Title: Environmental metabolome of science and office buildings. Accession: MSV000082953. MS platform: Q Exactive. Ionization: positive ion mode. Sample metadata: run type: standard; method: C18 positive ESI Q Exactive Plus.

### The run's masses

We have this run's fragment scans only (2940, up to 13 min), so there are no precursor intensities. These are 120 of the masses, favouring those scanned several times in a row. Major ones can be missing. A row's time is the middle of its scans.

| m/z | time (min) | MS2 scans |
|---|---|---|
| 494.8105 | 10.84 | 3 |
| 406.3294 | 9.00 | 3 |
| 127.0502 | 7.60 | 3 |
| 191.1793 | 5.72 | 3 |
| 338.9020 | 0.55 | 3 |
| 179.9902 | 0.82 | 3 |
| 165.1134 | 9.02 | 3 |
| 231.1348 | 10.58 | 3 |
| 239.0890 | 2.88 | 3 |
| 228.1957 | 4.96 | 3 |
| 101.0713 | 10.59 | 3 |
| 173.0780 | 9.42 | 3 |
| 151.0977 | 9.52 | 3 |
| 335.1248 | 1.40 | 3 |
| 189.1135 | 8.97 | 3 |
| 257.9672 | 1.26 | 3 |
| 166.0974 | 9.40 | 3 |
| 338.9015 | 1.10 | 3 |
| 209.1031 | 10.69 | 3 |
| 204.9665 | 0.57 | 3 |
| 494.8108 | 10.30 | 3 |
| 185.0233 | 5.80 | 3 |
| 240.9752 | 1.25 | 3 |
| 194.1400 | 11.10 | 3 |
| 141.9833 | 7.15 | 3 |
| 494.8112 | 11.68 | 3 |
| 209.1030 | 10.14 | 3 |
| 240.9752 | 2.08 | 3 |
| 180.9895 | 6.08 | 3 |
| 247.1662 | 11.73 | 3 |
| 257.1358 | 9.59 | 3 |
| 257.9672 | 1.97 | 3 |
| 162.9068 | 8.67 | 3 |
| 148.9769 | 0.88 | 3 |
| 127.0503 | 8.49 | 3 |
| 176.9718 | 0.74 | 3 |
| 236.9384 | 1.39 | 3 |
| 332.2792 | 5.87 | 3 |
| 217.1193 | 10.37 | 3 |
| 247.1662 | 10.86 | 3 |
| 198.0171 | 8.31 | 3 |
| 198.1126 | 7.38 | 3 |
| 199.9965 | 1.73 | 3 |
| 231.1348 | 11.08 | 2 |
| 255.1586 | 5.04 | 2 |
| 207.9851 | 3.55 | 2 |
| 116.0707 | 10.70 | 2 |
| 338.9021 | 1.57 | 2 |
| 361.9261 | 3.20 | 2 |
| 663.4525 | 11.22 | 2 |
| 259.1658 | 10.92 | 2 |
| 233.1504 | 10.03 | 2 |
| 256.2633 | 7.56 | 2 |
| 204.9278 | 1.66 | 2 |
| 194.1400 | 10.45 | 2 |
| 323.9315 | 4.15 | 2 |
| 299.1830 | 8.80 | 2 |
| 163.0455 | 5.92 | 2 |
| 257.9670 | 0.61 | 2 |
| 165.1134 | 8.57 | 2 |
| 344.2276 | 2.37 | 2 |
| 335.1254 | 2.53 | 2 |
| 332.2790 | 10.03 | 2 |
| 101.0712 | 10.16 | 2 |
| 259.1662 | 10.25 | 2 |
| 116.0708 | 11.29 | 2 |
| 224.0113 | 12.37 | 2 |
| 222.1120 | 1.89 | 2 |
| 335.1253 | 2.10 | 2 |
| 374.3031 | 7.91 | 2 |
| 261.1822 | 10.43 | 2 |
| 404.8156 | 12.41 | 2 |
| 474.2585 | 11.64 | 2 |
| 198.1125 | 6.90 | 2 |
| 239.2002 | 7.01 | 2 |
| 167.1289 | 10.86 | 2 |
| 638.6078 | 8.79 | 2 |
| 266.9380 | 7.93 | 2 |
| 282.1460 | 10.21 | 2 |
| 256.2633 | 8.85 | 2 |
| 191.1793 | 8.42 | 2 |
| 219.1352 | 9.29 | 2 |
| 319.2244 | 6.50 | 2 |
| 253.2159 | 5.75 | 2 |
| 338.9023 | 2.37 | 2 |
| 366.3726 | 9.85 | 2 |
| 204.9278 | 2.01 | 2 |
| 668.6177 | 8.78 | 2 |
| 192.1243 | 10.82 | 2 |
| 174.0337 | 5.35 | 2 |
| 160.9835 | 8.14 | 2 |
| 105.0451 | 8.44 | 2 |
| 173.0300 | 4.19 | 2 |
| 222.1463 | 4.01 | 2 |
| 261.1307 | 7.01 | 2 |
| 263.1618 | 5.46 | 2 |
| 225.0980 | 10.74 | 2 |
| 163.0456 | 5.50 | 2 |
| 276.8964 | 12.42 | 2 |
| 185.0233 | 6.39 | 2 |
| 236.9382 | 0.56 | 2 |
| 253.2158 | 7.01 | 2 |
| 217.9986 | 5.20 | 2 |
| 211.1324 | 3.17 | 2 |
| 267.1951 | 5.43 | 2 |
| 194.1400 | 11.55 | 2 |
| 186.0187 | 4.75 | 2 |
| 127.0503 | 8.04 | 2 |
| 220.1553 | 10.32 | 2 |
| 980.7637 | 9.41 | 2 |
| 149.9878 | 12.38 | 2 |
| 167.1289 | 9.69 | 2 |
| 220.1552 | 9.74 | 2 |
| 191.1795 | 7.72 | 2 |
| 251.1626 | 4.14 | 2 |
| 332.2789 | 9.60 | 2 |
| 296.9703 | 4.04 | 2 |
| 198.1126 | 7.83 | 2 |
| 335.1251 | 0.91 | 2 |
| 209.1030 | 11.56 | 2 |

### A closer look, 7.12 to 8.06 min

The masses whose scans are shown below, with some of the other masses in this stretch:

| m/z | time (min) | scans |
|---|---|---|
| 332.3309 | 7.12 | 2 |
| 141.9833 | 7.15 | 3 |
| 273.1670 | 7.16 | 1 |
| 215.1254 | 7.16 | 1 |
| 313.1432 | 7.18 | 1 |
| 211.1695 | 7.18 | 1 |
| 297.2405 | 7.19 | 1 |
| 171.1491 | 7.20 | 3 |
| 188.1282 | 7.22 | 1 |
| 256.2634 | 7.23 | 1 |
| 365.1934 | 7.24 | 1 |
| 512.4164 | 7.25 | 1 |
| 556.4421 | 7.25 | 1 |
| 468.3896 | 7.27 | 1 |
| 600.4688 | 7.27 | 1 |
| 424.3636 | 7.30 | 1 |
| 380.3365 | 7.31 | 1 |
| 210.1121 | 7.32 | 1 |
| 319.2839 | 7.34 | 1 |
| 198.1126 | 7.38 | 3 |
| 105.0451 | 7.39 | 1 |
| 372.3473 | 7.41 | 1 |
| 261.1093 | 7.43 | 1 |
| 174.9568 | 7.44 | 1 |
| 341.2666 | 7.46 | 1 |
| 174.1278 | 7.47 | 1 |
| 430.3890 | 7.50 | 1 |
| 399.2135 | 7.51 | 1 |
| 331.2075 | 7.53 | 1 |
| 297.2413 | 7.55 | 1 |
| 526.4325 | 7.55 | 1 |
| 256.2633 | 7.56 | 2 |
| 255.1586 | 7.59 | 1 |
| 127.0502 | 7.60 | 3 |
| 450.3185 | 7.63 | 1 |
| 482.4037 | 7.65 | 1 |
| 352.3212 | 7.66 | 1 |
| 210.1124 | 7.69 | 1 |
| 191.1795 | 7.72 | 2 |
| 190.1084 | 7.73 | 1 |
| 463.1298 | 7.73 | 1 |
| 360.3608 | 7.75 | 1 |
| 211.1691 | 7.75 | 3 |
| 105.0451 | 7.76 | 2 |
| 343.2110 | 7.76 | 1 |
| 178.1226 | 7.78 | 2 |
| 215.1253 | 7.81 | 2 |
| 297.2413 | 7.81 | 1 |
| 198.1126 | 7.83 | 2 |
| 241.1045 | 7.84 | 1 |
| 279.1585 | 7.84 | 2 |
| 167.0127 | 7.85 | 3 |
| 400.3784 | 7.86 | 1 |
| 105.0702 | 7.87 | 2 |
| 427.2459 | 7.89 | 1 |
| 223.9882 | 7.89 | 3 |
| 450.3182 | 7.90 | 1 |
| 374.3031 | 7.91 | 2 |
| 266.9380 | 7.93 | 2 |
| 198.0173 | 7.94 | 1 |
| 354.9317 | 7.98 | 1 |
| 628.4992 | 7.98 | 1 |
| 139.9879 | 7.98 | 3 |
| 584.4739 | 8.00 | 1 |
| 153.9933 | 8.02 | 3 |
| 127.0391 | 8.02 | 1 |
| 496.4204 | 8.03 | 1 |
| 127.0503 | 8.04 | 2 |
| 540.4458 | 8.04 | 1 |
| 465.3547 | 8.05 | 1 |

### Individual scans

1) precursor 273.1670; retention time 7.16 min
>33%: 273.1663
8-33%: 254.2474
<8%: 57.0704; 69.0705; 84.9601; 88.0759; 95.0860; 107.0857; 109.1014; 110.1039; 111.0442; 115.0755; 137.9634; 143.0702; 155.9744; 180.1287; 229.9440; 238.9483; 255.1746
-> Low-mass fragments fit 109.1014 C8H13+, 107.0857 C8H11+, 95.0860 C7H11+, 88.0759 C4H10NO+, 57.0704 C4H9+. No formula scored well. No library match.

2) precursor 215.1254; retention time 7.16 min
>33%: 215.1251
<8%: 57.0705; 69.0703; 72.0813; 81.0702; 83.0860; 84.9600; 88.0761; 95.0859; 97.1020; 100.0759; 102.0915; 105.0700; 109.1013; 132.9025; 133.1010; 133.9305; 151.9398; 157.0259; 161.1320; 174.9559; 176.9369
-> Ion formula probably C9H20NaO4+.

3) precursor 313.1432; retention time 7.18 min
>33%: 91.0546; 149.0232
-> Tentatively Benzyl butyl phthalate, CCCCOC(=O)c1ccccc1C(=O)OCc1ccccc1 or a related isomer (C19H20O4, [M+H]+). Confidence 0.70.

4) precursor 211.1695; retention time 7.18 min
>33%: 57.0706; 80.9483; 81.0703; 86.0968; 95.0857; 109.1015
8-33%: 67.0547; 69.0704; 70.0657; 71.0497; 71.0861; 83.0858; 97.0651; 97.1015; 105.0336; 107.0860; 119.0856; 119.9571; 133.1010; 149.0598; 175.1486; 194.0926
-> Neutral losses: 2 H2O to 175.1486. Low-mass fragments fit 109.1015 C8H13+, 95.0857 C7H11+, 81.0703 C6H9+, 67.0547 C5H7+, 57.0706 C4H9+. No formula scored well. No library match.

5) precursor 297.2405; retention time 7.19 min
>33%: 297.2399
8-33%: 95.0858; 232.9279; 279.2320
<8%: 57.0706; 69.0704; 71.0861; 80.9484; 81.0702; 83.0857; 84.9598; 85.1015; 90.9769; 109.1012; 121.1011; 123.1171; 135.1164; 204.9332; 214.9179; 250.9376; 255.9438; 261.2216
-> Low-mass fragments fit 121.1011 C9H13+, 109.1012 C8H13+, 95.0858 C7H11+, 81.0702 C6H9+, 57.0706 C4H9+. No formula scored well. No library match.

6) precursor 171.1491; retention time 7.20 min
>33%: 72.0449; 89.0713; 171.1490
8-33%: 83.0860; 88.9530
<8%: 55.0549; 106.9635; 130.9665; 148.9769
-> [M+H]+ of C9H18N2O; best candidate, uncertain: 3-Cyclohexyl-1,1-dimethylurea, CN(C)C(=O)NC1CCCCC1. Confidence 0.54.
Candidates for C9H18N2O [M+H]+, with the chance of each:
  3-Cyclohexyl-1,1-dimethylurea, CN(C)C(=O)NC1CCCCC1, p=0.54
  not listed, p=0.46

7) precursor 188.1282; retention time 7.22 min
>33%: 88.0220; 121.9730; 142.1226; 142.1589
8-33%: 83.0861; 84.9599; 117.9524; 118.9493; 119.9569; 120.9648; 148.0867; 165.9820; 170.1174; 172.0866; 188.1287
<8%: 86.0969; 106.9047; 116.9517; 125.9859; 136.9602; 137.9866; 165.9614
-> Neutral losses: H2O to 170.1174, CH2O2 to 142.1226. Ion C9H18NO3+, likely [M+H]+ of C9H17NO3; structure open. Much of the strong signal is not assigned to this ion.

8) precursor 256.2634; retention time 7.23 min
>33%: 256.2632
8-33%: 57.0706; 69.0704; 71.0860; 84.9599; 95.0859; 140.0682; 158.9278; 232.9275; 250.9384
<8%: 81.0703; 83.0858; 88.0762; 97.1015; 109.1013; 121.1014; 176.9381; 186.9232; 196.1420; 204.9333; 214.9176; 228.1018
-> Ion formula probably C16H34NO+.

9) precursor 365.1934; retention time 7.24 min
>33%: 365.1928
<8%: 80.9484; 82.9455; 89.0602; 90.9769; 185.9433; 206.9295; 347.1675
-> Ion formula probably C18H30NaO6+. This ion alone may not settle the call.

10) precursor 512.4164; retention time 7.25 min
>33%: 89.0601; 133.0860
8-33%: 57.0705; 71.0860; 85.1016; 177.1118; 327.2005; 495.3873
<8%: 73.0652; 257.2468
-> Tentatively Dodecylheptaglycol, CCCCCCCCCCCCOCCOCCOCCOCCOCCOCCOCCO or a related isomer (C26H54O8, [M+NH4]+). Confidence 0.53. Likely class: Organooxygen compounds.

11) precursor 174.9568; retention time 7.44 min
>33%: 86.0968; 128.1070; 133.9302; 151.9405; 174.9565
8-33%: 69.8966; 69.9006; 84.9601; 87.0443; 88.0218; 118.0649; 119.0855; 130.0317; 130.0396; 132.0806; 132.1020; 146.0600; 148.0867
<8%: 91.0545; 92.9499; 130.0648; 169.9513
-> No formula scored well. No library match.

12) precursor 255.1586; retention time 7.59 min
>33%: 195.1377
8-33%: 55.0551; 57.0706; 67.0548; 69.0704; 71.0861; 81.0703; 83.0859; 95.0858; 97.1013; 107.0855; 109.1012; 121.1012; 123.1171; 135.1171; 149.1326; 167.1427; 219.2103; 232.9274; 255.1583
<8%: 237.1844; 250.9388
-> Neutral losses: C2H4O2 to 195.1377, C5H8O4 to 123.1171, C6H10O4 to 109.1012. Ion C14H23O4+, likely [M+H]+ of C14H22O4; structure open. Confidence 0.76.

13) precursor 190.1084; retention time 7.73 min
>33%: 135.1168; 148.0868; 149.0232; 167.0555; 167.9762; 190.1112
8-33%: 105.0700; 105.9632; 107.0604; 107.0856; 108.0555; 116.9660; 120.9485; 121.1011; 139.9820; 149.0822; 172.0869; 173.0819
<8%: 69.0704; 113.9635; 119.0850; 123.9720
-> Neutral losses: NH3 to 173.0819. Low-mass fragments fit 148.0868 C8H10N3+, 121.1011 C9H13+, 108.0555 C5H6N3+, 107.0604 C6H7N2+, 69.0704 C5H9+. No formula scored well. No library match.

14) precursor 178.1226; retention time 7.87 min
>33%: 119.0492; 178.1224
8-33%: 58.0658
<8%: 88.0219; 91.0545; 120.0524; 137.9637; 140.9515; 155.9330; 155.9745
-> Neutral losses: C3H9N to 119.0492. Composition C11H16NO+; not identified further. This scan alone may not settle the call. Confidence 0.98.
Candidates for C11H16NO [M]+, with the chance of each:
  trimethyl(phenacyl)azanium, C[N+](C)(C)CC(=O)c1ccccc1, p=0.20
  (3-formylphenyl)methyl-trimethylazanium, C[N+](C)(C)Cc1cccc(C=O)c1, p=0.16
  (2-formylphenyl)methyl-trimethylazanium, C[N+](C)(C)Cc1ccccc1C=O, p=0.15
  (4-formylphenyl)methyl-trimethylazanium, C[N+](C)(C)Cc1ccc(C=O)cc1, p=0.03
  not listed, p=0.46

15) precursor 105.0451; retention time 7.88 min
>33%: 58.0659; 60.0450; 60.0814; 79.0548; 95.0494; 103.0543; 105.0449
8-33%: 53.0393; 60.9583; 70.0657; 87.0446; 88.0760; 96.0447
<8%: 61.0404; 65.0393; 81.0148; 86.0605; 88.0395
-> No formula scored well. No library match.

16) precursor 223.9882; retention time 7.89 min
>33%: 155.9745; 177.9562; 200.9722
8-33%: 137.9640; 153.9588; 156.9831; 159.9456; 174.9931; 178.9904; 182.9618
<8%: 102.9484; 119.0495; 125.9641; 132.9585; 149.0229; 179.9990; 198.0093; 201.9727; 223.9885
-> Likely inorganic or metal-containing ion. Confidence 0.80.

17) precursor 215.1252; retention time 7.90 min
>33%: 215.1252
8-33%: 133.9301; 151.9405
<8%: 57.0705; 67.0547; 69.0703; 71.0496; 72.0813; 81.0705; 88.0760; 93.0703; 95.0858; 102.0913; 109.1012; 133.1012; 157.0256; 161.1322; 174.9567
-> Ion formula probably C9H20NaO4+. The call may need more than this one scan.

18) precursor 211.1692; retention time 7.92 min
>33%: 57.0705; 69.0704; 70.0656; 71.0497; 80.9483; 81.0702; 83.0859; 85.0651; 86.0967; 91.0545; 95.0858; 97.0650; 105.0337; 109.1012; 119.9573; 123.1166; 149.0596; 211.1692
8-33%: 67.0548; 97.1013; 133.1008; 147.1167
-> Low-mass fragments fit 109.1012 C8H13+, 95.0858 C7H11+, 83.0859 C6H11+, 81.0702 C6H9+, 69.0704 C5H9+. No formula scored well. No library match.

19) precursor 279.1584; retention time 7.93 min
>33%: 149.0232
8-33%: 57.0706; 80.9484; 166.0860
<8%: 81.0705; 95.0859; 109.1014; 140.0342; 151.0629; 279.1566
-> Ion C16H23O4+, likely [M+H]+ of C16H22O4; structure open. Confidence 0.90. Likely class: Benzene and substituted derivatives.

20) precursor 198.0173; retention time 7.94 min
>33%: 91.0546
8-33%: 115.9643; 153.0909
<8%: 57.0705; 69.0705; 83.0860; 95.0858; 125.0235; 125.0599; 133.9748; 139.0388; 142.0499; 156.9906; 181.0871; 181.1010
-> No formula scored well. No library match.

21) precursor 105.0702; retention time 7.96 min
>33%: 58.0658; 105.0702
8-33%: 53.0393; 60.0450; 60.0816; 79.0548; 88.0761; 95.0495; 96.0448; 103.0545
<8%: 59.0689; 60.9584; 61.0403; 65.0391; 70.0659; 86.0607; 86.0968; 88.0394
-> Ion formula probably C8H9+. This scan alone may not settle the call.

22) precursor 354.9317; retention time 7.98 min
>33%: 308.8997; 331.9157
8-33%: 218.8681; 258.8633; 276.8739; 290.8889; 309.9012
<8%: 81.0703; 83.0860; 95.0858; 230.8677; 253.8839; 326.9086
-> Likely inorganic or metal-containing ion. Confidence 0.80.

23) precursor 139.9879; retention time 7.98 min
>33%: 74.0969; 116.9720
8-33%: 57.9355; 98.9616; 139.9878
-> Likely inorganic or metal-containing ion. This scan alone may not settle the call. Confidence 0.78.

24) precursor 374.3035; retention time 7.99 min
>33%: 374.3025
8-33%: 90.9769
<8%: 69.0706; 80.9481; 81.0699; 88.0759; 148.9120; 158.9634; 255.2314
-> Composition C22H41NNaO2+; not identified further. This ion alone may not settle the call.

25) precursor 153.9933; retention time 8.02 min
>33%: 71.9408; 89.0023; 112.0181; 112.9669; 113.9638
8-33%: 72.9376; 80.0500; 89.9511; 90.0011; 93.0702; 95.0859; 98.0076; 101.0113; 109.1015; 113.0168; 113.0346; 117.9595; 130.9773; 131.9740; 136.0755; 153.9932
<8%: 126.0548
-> No formula scored well. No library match.

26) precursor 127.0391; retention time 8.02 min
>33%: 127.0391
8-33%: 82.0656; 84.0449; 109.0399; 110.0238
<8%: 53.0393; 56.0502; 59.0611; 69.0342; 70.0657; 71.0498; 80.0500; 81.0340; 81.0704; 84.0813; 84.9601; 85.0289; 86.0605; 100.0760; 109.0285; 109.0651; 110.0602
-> Low-mass fragments fit 85.0289 C4H5O2+, 81.0340 C5H5O+, 71.0498 C4H7O+, 69.0342 C4H5O+, 53.0393 C4H5+. No formula scored well. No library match.

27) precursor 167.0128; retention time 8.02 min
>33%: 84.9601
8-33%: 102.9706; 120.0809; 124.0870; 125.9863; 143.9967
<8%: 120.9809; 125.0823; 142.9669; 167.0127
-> Reads as calcium adduct ion (CaC5H7N2O2+). Confidence 0.86.

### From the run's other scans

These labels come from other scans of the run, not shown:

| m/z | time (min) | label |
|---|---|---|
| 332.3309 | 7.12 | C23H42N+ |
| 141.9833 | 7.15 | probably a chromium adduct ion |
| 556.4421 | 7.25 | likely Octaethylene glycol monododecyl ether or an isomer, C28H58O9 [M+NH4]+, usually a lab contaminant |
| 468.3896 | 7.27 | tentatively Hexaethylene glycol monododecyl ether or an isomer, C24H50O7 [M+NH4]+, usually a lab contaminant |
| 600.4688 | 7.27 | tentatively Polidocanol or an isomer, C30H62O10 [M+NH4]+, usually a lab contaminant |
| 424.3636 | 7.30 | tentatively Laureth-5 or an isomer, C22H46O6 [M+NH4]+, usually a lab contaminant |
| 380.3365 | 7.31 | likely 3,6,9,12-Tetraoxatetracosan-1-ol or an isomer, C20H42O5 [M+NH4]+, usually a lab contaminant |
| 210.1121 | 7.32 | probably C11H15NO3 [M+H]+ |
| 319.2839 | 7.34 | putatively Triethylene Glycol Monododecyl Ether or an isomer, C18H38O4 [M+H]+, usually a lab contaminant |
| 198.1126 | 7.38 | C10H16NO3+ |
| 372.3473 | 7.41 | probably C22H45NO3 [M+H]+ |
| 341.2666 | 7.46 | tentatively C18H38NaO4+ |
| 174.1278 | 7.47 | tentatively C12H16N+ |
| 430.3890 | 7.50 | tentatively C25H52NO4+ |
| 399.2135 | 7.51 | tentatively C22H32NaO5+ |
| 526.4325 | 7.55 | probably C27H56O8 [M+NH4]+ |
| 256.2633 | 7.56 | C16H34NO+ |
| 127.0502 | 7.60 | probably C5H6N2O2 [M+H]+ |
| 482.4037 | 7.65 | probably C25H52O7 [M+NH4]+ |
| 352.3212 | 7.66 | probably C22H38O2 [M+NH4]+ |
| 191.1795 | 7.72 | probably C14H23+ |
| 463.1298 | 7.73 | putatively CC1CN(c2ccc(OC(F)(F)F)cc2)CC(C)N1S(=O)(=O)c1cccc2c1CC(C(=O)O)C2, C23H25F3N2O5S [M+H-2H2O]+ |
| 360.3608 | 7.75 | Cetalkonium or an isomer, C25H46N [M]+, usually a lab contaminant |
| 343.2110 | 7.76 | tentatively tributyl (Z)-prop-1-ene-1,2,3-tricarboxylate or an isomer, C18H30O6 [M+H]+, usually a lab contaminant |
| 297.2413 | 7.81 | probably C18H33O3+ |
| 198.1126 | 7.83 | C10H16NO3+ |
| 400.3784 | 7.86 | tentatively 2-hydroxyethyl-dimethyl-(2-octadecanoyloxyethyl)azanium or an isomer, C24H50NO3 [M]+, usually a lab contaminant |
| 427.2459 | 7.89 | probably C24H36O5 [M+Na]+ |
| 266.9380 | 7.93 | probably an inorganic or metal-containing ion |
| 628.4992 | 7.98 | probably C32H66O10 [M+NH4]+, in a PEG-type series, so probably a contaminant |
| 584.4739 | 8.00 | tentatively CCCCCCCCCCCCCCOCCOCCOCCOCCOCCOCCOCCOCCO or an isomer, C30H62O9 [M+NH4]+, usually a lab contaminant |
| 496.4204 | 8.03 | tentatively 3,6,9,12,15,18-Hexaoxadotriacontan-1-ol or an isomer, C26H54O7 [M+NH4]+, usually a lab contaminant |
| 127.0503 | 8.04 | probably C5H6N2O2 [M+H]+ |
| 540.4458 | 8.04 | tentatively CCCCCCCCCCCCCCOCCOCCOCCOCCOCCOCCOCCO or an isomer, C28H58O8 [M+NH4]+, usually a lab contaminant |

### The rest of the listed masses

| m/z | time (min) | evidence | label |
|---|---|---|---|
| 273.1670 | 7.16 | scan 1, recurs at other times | unassigned (perhaps background, or a peak's tail) |
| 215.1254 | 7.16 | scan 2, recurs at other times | tentatively C9H20NaO4+ (perhaps background, or a peak's tail) |
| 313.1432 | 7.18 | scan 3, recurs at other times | tentatively Benzyl butyl phthalate or an isomer, C19H20O4 [M+H]+, usually a lab contaminant (perhaps background, or a peak's tail) |
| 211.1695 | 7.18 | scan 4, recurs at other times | unassigned (perhaps background, or a peak's tail) |
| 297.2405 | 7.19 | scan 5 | unassigned |
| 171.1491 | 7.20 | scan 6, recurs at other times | tentatively 3-Cyclohexyl-1,1-dimethylurea, C9H18N2O [M+H]+ (perhaps background, or a peak's tail) |
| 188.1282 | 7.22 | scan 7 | probably C9H17NO3 [M+H]+ (the spectrum may be mixed) |
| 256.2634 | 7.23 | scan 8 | tentatively C16H34NO+ |
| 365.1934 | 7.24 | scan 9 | tentatively C18H30NaO6+ |
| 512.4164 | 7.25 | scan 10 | tentatively Dodecylheptaglycol or an isomer, C26H54O8 [M+NH4]+, usually a lab contaminant |
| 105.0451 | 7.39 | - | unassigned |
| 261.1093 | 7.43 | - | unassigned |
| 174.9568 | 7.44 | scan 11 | unassigned |
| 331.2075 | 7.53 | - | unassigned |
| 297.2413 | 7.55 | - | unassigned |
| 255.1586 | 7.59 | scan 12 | probably C14H22O4 [M+H]+ |
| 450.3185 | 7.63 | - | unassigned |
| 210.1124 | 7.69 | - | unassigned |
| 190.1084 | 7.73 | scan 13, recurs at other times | unassigned (perhaps background, or a peak's tail) |
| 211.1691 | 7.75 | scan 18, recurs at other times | unassigned (perhaps background, or a peak's tail) |
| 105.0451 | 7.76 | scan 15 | unassigned |
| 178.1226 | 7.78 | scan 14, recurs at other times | probably C11H16NO+ (perhaps background, or a peak's tail) |
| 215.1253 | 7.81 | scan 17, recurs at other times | tentatively C9H20NaO4+ (perhaps background, or a peak's tail) |
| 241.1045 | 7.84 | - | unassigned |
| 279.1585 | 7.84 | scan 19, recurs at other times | probably C16H22O4 [M+H]+ (perhaps background, or a peak's tail) |
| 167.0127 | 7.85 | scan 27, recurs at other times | probably a calcium adduct ion (perhaps background, or a peak's tail) |
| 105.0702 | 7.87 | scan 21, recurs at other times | tentatively C8H9+ (perhaps background, or a peak's tail) |
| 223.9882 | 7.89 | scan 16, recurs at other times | probably an inorganic or metal-containing ion (perhaps background, or a peak's tail) |
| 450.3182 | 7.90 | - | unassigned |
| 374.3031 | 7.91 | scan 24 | probably C22H41NNaO2+ |
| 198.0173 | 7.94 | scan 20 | unassigned |
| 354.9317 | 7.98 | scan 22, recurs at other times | probably an inorganic or metal-containing ion (perhaps background, or a peak's tail) |
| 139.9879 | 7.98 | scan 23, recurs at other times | probably an inorganic or metal-containing ion (perhaps background, or a peak's tail) |
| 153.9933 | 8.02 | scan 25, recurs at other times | unassigned (perhaps background, or a peak's tail) |
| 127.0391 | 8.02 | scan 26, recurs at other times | unassigned (perhaps background, or a peak's tail) |
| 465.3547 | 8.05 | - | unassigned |